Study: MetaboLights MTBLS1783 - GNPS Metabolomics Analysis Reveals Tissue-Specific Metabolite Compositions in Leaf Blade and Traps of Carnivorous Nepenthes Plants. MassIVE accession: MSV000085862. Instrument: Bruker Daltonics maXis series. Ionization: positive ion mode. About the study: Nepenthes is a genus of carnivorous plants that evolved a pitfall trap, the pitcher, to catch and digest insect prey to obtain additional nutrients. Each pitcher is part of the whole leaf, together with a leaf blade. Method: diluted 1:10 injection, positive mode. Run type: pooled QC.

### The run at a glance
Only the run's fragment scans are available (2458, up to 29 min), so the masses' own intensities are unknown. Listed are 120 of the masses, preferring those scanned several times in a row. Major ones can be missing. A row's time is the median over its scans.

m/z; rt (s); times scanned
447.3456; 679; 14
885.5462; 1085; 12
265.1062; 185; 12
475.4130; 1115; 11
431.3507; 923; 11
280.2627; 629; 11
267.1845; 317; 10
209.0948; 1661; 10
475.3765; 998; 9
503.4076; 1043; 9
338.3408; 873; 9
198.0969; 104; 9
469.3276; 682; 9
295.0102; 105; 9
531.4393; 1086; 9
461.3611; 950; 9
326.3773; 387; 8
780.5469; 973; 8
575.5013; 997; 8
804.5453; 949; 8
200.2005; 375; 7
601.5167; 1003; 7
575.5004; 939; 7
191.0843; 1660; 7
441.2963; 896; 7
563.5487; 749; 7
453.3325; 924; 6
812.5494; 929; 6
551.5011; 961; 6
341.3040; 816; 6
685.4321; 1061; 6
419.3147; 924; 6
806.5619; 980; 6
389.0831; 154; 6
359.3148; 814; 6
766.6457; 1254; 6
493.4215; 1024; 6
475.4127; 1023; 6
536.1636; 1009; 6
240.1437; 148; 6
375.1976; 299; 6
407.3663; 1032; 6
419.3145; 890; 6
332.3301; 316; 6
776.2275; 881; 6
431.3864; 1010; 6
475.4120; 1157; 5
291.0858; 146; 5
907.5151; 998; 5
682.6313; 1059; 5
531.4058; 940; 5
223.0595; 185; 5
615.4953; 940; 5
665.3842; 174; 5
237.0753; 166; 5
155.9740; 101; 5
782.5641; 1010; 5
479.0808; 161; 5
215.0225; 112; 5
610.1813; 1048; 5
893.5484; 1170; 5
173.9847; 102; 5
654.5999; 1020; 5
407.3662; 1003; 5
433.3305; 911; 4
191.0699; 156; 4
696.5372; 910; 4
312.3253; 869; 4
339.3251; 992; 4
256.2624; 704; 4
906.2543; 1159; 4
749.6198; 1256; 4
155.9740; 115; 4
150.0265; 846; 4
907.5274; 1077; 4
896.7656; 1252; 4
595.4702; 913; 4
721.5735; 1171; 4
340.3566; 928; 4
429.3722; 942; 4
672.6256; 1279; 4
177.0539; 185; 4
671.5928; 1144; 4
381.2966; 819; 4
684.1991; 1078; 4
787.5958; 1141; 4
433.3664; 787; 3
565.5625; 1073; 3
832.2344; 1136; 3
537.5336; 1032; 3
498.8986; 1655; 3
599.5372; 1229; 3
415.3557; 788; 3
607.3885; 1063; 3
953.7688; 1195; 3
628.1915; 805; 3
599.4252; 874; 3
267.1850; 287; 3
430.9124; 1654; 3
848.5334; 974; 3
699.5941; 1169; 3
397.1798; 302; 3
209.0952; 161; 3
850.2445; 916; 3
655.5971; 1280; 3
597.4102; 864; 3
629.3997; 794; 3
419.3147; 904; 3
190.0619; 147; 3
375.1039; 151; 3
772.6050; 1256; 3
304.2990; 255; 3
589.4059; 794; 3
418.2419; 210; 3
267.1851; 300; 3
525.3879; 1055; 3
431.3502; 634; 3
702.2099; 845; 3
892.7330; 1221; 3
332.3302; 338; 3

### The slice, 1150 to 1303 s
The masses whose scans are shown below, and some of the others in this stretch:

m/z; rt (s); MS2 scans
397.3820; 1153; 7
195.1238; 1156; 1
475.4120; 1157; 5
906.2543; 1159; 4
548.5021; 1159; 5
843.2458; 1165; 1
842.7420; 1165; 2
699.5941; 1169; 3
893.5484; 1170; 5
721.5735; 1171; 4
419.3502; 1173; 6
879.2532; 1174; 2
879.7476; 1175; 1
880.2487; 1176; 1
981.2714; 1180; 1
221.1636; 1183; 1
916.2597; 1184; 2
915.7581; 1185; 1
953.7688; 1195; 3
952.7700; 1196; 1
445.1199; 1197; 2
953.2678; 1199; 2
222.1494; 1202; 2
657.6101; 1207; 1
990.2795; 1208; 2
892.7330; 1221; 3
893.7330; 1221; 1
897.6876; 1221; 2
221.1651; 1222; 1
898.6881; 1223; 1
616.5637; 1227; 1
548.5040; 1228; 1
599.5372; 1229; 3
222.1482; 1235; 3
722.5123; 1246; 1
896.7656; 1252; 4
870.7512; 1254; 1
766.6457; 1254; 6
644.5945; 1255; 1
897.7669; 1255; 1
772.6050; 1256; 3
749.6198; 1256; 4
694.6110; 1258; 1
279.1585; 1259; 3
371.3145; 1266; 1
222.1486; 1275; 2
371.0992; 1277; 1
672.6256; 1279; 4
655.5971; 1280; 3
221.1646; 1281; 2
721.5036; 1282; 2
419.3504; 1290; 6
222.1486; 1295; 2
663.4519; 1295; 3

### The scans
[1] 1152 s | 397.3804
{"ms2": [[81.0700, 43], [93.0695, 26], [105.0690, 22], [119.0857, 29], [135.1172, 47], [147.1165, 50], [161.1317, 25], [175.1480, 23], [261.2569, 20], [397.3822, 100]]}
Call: Ion formula probably C29H49+.
Fragment ions: 397.3822 precursor; 261.2569 C19H33+; 175.1480 C13H19+; 161.1317 C12H17+; 147.1165 C11H15+; 135.1172 C10H15+; 119.0857 C9H11+; 105.0690 C8H9+; 93.0695 C7H9+; 81.0700 C6H9+

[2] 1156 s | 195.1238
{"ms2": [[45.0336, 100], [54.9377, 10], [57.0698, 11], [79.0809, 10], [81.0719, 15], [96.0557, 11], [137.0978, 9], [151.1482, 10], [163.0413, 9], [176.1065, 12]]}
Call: Fragments with one fitting formula: 57.0698 C4H9+, 45.0336 C2H5O+.

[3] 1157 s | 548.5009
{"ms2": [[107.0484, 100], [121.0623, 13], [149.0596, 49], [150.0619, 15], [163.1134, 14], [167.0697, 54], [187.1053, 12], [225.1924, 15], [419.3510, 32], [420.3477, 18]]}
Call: Ion formula probably C35H66NO3+.
Fragment ions: 420.3477 C26H46NO3+; 419.3510 C27H47O3+; 167.0697 C9H11O3+; 149.0596 C9H9O2+; 107.0484 C7H7O+
Ranked candidates for C35H62O3 [M+NH4]+: Irganox 1076, CCCCCCCCCCCCCCCCCCOC(=O)CCc1cc(C(C)(C)C)c(O)c(C(C)(C)C)c1, p=0.22; hexacosyl 3-(4-hydroxyphenyl)propanoate, CCCCCCCCCCCCCCCCCCCCCCCCCCOC(=O)CCc1ccc(O)cc1, p=0.10; 3-(4-hydroxyphenyl)propyl hexacosanoate, CCCCCCCCCCCCCCCCCCCCCCCCCC(=O)OCCCc1ccc(O)cc1, p=0.06; none of these, p=0.62

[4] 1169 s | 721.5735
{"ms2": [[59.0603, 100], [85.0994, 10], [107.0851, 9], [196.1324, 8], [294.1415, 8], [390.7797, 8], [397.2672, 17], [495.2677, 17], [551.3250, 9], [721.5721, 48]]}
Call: Ion formula probably C42H82NaO5S+. Another ion of the same compound would help confirm this. Some main peaks are unassigned, so the spectrum may be mixed.

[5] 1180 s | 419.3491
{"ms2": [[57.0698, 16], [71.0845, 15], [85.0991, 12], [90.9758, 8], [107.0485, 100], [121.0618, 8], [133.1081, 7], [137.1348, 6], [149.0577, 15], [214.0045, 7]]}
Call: C27H47O3+; most likely C27H46O3 as [M+H]+. No structure assigned. A better scan would help confirm this.
Fragment ions: 107.0485 C7H7O+; 71.0845 C5H11+; 57.0698 C4H9+
Ranked candidates for C27H46O3 [M+H]+: octadecyl 3-(4-hydroxyphenyl)propanoate, CCCCCCCCCCCCCCCCCCOC(=O)CCc1ccc(O)cc1, p=0.30; 3-(4-octadecoxyphenyl)propanoic acid, CCCCCCCCCCCCCCCCCCOc1ccc(CCC(=O)O)cc1, p=0.03; none of these, p=0.67

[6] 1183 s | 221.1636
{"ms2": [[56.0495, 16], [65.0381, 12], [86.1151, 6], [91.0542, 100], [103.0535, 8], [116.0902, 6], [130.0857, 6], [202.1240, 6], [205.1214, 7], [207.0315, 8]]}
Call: C13H21N2O+; most likely C13H20N2O as [M+H]+. No structure assigned. A better scan would help confirm this.
Fragment ions: 103.0535 C8H7+; 91.0542 C7H7+; 65.0381 C5H5+; 56.0495 C3H6N+

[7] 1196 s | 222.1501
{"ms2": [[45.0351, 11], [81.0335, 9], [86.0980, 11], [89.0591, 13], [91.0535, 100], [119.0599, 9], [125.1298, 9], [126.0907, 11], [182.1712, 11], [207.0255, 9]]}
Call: Fragments with one fitting formula: 91.0535 C7H7+, 89.0591 C4H9O2+. Possible markers: 91.0535 (benzyl or tropylium).

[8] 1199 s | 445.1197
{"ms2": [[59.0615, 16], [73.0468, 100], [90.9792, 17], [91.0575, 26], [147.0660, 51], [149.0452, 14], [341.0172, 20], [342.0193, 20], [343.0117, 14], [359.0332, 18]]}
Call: Unassigned.

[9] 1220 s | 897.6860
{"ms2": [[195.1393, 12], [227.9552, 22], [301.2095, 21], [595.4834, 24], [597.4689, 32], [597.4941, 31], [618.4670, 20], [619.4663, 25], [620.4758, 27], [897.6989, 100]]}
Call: Ion formula probably C57H94NaO6+. Another ion of the same compound would help confirm this.

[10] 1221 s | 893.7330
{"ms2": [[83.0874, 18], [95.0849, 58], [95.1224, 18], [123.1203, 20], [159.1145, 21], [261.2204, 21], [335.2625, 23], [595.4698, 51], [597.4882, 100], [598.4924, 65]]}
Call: Ion formula probably C57H98NO6+.

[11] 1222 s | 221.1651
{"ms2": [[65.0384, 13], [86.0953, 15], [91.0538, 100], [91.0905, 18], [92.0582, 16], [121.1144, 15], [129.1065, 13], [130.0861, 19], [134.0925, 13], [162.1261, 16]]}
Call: Ion formula C13H21N2O+; adduct and structure open. A better scan would help confirm this.
Fragment ions: 91.0538 C7H7+; 86.0953 C5H12N+; 65.0384 C5H5+

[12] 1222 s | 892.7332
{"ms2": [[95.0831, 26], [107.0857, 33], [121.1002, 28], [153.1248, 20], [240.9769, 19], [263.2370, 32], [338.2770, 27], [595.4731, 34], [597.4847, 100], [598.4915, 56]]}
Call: Level 3: TG 54:8 | C57H94O6 | [M+NH4]+.
Fragment ions: 598.4915 C39H66O4+•; 597.4847 C39H65O4+; 595.4731 C39H63O4+; 263.2370 C18H31O+; 121.1002 C9H13+; 107.0857 C8H11+

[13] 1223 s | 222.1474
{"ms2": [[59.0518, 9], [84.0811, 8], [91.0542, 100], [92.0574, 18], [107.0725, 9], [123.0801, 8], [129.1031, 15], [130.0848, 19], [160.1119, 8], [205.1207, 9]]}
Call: Ion formula probably C13H20NO2+.
Fragment ions: 205.1207 C13H17O2+ (NH3 lost); 160.1119 C11H14N+ (C2H6O2 lost); 123.0801 C8H11O+ (C5H9NO lost); 91.0542 C7H7+; 84.0811 C5H10N+

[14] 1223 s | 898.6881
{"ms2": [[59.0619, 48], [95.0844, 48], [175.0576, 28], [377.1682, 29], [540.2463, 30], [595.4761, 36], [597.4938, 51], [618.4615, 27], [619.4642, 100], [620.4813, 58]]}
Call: Unknown.

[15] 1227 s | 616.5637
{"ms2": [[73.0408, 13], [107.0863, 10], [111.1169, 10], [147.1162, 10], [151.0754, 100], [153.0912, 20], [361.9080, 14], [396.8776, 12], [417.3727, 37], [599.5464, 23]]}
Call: Fragments with one fitting formula: 147.1162 C11H15+, 111.1169 C8H15+, 107.0863 C8H11+. Ranked ion formulas (unconfirmed): C40H74NO3+, score 0.42.

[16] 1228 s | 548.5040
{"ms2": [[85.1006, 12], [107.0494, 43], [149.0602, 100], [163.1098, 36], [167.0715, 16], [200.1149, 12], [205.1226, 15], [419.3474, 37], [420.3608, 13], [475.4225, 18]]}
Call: [M+NH4]+ of C35H62O3; a weak lead is Irganox 1076, CCCCCCCCCCCCCCCCCCOC(=O)CCc1cc(C(C)(C)C)c(O)c(C(C)(C)C)c1 or something close to it. A better scan would help confirm this.
Fragment ions: 420.3608 C27H48O3+•; 205.1226 C13H17O2+; 149.0602 C9H9O2+; 107.0494 C7H7O+; 85.1006 C6H13+

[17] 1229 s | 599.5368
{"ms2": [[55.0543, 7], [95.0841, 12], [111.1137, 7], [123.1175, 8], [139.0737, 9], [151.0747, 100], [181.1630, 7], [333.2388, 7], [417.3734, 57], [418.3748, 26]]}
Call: Fragments with one fitting formula: 123.1175 C9H15+, 55.0543 C4H7+.

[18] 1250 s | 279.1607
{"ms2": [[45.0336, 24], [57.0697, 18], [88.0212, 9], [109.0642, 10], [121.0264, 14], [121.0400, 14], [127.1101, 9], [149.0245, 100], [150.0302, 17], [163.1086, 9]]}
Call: Fragments with one fitting formula: 57.0697 C4H9+, 45.0336 C2H5O+.

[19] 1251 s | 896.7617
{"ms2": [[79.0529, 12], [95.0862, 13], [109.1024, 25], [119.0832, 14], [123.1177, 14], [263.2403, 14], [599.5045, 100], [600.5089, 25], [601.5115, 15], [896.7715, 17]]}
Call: Ion formula C57H102NO6+; adduct and structure open. A better scan would help confirm this.

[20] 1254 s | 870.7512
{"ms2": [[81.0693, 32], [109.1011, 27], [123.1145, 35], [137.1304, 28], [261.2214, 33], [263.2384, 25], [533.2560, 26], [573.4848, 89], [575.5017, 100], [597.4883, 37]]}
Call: triacylglycerol; TG 52:5; C55H96O6; [M+NH4]+. Sum composition; the individual chains are not resolved.
Fragment ions: 597.4883 C39H65O4+; 575.5017 C37H67O4+; 573.4848 C37H65O4+; 261.2214 C18H29O+; 109.1011 C8H13+; 81.0693 C6H9+

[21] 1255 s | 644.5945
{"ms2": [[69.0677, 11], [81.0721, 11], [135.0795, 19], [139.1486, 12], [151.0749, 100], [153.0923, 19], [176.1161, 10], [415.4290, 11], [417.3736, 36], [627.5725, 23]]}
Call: Ranked ion formulas (unconfirmed): C42H78NO3+, score 0.75. If right, neutral C42H77NO3, [M+H]+. Assuming C42H78NO3+: assigned ions: 627.5725 C42H75O3+, 417.3736 C28H49O2+, 415.4290 C30H55+, 151.0749 C9H11O2+, 139.1486 C10H19+, 135.0795 C9H11O+.

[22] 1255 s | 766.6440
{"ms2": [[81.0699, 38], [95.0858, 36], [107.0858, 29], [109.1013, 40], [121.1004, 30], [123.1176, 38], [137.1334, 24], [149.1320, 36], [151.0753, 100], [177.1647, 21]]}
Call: Tentatively Plastoquinone, CC(C)=CCCC(C)=CCCC(C)=CCCC(C)=CCCC(C)=CCCC(C)=CCCC(C)=CCCC(C)=CCCC(C)=CCC1=CC(=O)C(C)=C(C)C1=O (C53H80O2, [M+NH4]+).
Fragment ions: 151.0753 C9H11O2+; 149.1320 C11H17+; 123.1176 C9H15+; 121.1004 C9H13+; 109.1013 C8H13+; 107.0858 C8H11+; 95.0858 C7H11+; 81.0699 C6H9+
Ranked candidates for C53H80O2 [M+NH4]+: Plastoquinone, CC(C)=CCCC(C)=CCCC(C)=CCCC(C)=CCCC(C)=CCCC(C)=CCCC(C)=CCCC(C)=CCCC(C)=CCC1=CC(=O)C(C)=C(C)C1=O, p=0.64; none of these, p=0.36

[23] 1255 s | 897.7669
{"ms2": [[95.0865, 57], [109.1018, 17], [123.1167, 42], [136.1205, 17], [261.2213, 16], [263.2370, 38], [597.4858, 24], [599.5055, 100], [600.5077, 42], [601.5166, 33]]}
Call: Ion formula probably C57H102NO6+.

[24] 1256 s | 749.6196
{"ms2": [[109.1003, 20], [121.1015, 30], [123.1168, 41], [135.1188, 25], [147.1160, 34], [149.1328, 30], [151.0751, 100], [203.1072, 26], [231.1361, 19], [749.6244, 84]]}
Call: Appears at about the same time as scan 22, and the two masses fit one molecule, C53H80O2, as [M+NH4]+ there and [M+H]+ here. That would make the ion C53H81O2+.
Fragment ions: 749.6244 precursor; 203.1072 C13H15O2+; 151.0751 C9H11O2+; 149.1328 C11H17+; 147.1160 C11H15+; 123.1168 C9H15+; 121.1015 C9H13+; 109.1003 C8H13+
Ranked candidates for C53H80O2 [M+H]+: Plastoquinone, CC(C)=CCCC(C)=CCCC(C)=CCCC(C)=CCCC(C)=CCCC(C)=CCCC(C)=CCCC(C)=CCCC(C)=CCC1=CC(=O)C(C)=C(C)C1=O, p=0.43; none of these, p=0.57

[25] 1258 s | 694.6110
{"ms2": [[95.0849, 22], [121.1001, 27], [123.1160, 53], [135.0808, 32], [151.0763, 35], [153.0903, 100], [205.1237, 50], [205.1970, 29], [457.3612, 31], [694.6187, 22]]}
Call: Fragments with one fitting formula: 135.0808 C9H11O+, 123.1160 C9H15+, 95.0849 C7H11+.

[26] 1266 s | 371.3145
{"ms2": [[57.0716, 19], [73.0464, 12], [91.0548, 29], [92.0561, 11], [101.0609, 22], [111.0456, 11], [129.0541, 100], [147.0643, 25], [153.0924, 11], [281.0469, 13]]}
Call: Ion formula C22H43O4+; adduct and structure open.
Fragment ions: 147.0643 C6H11O4+; 129.0541 C6H9O3+; 91.0548 C7H7+

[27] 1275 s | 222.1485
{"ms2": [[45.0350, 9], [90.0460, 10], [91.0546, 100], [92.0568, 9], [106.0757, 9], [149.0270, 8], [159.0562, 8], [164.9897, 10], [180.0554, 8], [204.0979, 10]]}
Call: Ion formula C13H20NO2+; adduct and structure open.
Fragment ions: 91.0546 C7H7+; 90.0460 C7H6+•

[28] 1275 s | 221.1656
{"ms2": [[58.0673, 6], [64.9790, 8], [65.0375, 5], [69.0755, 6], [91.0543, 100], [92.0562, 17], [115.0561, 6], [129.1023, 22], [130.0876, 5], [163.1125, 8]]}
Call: Ion formula probably C13H21N2O+.
Fragment ions: 163.1125 C11H15O+ (C2H6N2 lost); 129.1023 C6H13N2O+ (C7H8 lost); 91.0543 C7H7+; 65.0375 C5H5+

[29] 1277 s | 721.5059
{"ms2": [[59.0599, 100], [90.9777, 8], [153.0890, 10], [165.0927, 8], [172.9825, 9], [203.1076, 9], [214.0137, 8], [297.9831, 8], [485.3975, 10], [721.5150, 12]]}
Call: Fragments with one fitting formula: 59.0599 C2H7N2+.

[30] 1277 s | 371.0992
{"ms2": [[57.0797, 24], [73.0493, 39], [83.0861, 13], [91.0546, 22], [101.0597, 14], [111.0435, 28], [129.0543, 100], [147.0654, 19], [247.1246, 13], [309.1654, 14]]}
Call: Ion formula probably C16H20ClN2O6+.
Fragment ions: 147.0654 C6H11O4+; 129.0543 C6H9O3+; 111.0435 C6H7O2+; 101.0597 C5H9O2+; 91.0546 C7H7+; 83.0861 C6H11+

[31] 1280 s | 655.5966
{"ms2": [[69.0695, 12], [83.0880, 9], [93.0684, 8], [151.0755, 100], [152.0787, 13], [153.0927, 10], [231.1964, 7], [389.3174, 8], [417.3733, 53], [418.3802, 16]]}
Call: Ion formula probably C44H79O3+. A better scan would help confirm this.
Fragment ions: 418.3802 C28H50O2+•; 417.3733 C28H49O2+; 231.1964 C13H27O3+; 151.0755 C9H11O2+; 69.0695 C5H9+
Ranked candidates for C44H78O3 [M+H]+: CCCCCCCCCCCCCCCC(=O)Oc1cc2c(c(C)c1C)OC(C)(CCCC(C)CCCC(C)CCCC(C)C)CC2, p=0.13; CCCCCCCCCCCCCCCC(=O)Oc1cc2c(c(C)c1C)OC(C)C(CCCC(C)CCCC(C)CCCC(C)C)C2, p=0.13; none of these, p=0.74

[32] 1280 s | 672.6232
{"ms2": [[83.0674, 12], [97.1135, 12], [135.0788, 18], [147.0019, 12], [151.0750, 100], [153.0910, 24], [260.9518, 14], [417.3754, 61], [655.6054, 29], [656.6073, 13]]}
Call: [M+NH4]+ of C44H78O3; a weak lead is CCCCCCCCCCCCCCCC(=O)Oc1cc2c(c(C)c1C)OC(C)(CCCC(C)CCCC(C)CCCC(C)C)CC2 or something close to it. A better scan would help confirm this.
Fragment ions: 655.6054 C44H79O3+ (NH3 lost); 153.0910 C9H13O2+; 151.0750 C9H11O2+
Ranked candidates for C44H78O3 [M+NH4]+: CCCCCCCCCCCCCCCC(=O)Oc1cc2c(c(C)c1C)OC(C)(CCCC(C)CCCC(C)CCCC(C)C)CC2, p=0.20; CCCCCCCCCCCCCCCC(=O)Oc1cc2c(c(C)c1C)OC(C)C(CCCC(C)CCCC(C)CCCC(C)C)C2, p=0.07; CCCCCCCCCCCCCCCCC1(C)CCc2cc(OC(=O)CCCCCCCCCCCCCCC)c(C)c(C)c2O1 (in silico), p=0.05; CCCCCCCCCCCCCCCC(=O)Oc1cc(C)c2c(c1C)CCC(C)(CCCC(C)CCCC(C)CCCC(C)C)O2 (in silico), p=0.03; none of these, p=0.65

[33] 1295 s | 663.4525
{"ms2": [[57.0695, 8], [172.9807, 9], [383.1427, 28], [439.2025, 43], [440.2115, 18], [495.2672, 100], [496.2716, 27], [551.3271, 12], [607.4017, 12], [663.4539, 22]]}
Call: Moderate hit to Tris(2,4-di-tert-butylphenyl)phosphate, CC(C)(C)c1ccc(OP(=O)(Oc2ccc(C(C)(C)C)cc2C(C)(C)C)Oc2ccc(C(C)(C)C)cc2C(C)(C)C)c(C(C)(C)C)c1; C42H63O4P as [M+H]+. The formula is firmer than the structure.
Fragment ions: 663.4539 precursor; 551.3271 C34H48O4P+; 495.2672 C30H40O4P+; 440.2115 C26H33O4P+•; 439.2025 C26H32O4P+

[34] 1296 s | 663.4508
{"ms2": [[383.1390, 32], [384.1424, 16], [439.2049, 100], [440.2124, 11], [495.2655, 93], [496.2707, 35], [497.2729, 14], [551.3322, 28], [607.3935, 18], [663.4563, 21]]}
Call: [M+H]+ of C42H63O4P. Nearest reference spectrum Tris(2,4-di-tert-butylphenyl)phosphate, CC(C)(C)c1ccc(OP(=O)(Oc2ccc(C(C)(C)C)cc2C(C)(C)C)Oc2ccc(C(C)(C)C)cc2C(C)(C)C)c(C(C)(C)C)c1; the fit is partial, so an isomer is as likely.
Fragment ions: 663.4563 precursor; 607.3935 C38H56O4P+ (C4H8 lost); 495.2655 C30H40O4P+; 440.2124 C26H33O4P+•; 439.2049 C26H32O4P+; 383.1390 C22H24O4P+

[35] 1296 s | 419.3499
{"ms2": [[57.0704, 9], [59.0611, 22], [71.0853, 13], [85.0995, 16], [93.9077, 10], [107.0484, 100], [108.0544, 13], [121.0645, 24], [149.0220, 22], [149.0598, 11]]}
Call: C27H47O3+; most likely C27H46O3 as [M+H]+. No structure assigned.
Fragment ions: 149.0598 C9H9O2+; 121.0645 C8H9O+; 107.0484 C7H7O+; 71.0853 C5H11+; 57.0704 C4H9+
Ranked candidates for C27H46O3 [M+H]+: octadecyl 3-(4-hydroxyphenyl)propanoate, CCCCCCCCCCCCCCCCCCOC(=O)CCc1ccc(O)cc1, p=0.16; none of these, p=0.84

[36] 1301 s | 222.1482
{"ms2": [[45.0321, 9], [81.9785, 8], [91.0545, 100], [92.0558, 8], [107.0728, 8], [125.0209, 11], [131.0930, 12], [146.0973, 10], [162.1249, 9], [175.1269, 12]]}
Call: Ion formula probably C13H20NO2+.
Fragment ions: 91.0545 C7H7+

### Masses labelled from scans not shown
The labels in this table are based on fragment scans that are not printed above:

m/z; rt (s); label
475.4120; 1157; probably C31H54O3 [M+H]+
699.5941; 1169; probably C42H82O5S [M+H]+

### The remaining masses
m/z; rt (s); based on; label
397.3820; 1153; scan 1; tentatively C29H49+
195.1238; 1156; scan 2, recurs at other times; unassigned (perhaps background, or a peak's tail)
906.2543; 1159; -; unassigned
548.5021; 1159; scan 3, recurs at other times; tentatively C35H66NO3+ (perhaps background, or a peak's tail)
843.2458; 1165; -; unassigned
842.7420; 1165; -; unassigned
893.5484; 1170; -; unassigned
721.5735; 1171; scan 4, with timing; probably [M+Na]+ of the molecule that gives 699.5941 (C42H82O5S)
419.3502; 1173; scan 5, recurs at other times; probably C27H46O3 [M+H]+ (perhaps background, or a peak's tail)
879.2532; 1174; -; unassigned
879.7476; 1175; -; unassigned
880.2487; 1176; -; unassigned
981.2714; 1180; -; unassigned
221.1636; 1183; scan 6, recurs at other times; probably C13H20N2O [M+H]+ (perhaps background, or a peak's tail)
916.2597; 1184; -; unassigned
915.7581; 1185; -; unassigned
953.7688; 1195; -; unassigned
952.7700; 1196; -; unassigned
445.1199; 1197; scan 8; unassigned
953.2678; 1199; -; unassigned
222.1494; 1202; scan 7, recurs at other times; unassigned (perhaps background, or a peak's tail)
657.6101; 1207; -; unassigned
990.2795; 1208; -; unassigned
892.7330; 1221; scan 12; TG 54:8, C57H94O6 [M+NH4]+
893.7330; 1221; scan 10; perhaps an isotope peak of C57H98NO6+
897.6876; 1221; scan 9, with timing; probably [M+Na]+ of the molecule that gives 892.7330 (TG 54:8)
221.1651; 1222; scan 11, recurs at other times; probably C13H21N2O+ (perhaps background, or a peak's tail)
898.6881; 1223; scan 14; unassigned
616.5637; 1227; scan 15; unassigned
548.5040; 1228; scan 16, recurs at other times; tentatively Irganox 1076 or an isomer, C35H62O3 [M+NH4]+, usually a lab contaminant (perhaps background, or a peak's tail)
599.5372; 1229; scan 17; unassigned
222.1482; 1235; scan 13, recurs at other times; tentatively C13H20NO2+ (perhaps background, or a peak's tail)
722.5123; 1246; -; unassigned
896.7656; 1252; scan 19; probably C57H102NO6+
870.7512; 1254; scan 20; TG 52:5, C55H96O6 [M+NH4]+
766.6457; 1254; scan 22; tentatively Plastoquinone, C53H80O2 [M+NH4]+
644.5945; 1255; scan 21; unassigned
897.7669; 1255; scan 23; perhaps an isotope peak of C57H102NO6+
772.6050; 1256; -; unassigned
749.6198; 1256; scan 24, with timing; probably [M+H]+ of the molecule that gives 766.6457 (tentatively Plastoquinone)
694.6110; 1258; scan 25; unassigned
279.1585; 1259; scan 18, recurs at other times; unassigned (perhaps background, or a peak's tail)
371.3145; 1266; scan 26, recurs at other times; C22H43O4+ (perhaps background, or a peak's tail)
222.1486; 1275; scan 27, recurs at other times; C13H20NO2+ (perhaps background, or a peak's tail)
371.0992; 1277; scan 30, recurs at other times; tentatively C16H20ClN2O6+ (perhaps background, or a peak's tail)
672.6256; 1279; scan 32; tentatively CCCCCCCCCCCCCCCC(=O)Oc1cc2c(c(C)c1C)OC(C)(CCCC(C)CCCC(C)CCCC(C)C)CC2 or an isomer, C44H78O3 [M+NH4]+
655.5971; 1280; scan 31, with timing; probably [M+H]+ of the molecule that gives 672.6256 (C44H78O3)
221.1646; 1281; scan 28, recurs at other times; tentatively C13H21N2O+ (perhaps background, or a peak's tail)
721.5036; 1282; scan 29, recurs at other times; unassigned (perhaps background, or a peak's tail)
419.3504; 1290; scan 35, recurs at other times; probably C27H46O3 [M+H]+ (perhaps background, or a peak's tail)
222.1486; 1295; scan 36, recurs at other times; tentatively C13H20NO2+ (perhaps background, or a peak's tail)
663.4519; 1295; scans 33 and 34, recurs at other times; tentatively Tris(2,4-di-tert-butylphenyl)phosphate or an isomer, C42H63O4P [M+H]+, usually a lab contaminant (perhaps background, or a peak's tail)

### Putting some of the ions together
- At 1169 s, 2 masses probably come from one molecule, C42H82O5S: 699.5941 [M+H]+ and 721.5735 [M+Na]+.
- At 1221 s, 2 masses probably come from one molecule, TG 54:8 (C57H94O6): 892.7330 [M+NH4]+ and 897.6876 [M+Na]+.
- At 1254 s, 2 masses probably come from one molecule, tentatively Plastoquinone (C53H80O2): 766.6457 [M+NH4]+ and 749.6198 [M+H]+.
- At 1279 s, 2 masses probably come from one molecule, tentatively CCCCCCCCCCCCCCCC(=O)Oc1cc2c(c(C)c1C)OC(C)(CCCC(C)CCCC(C)CCCC(C)C)CC2 or an isomer (C44H78O3): 672.6256 [M+NH4]+ and 655.5971 [M+H]+.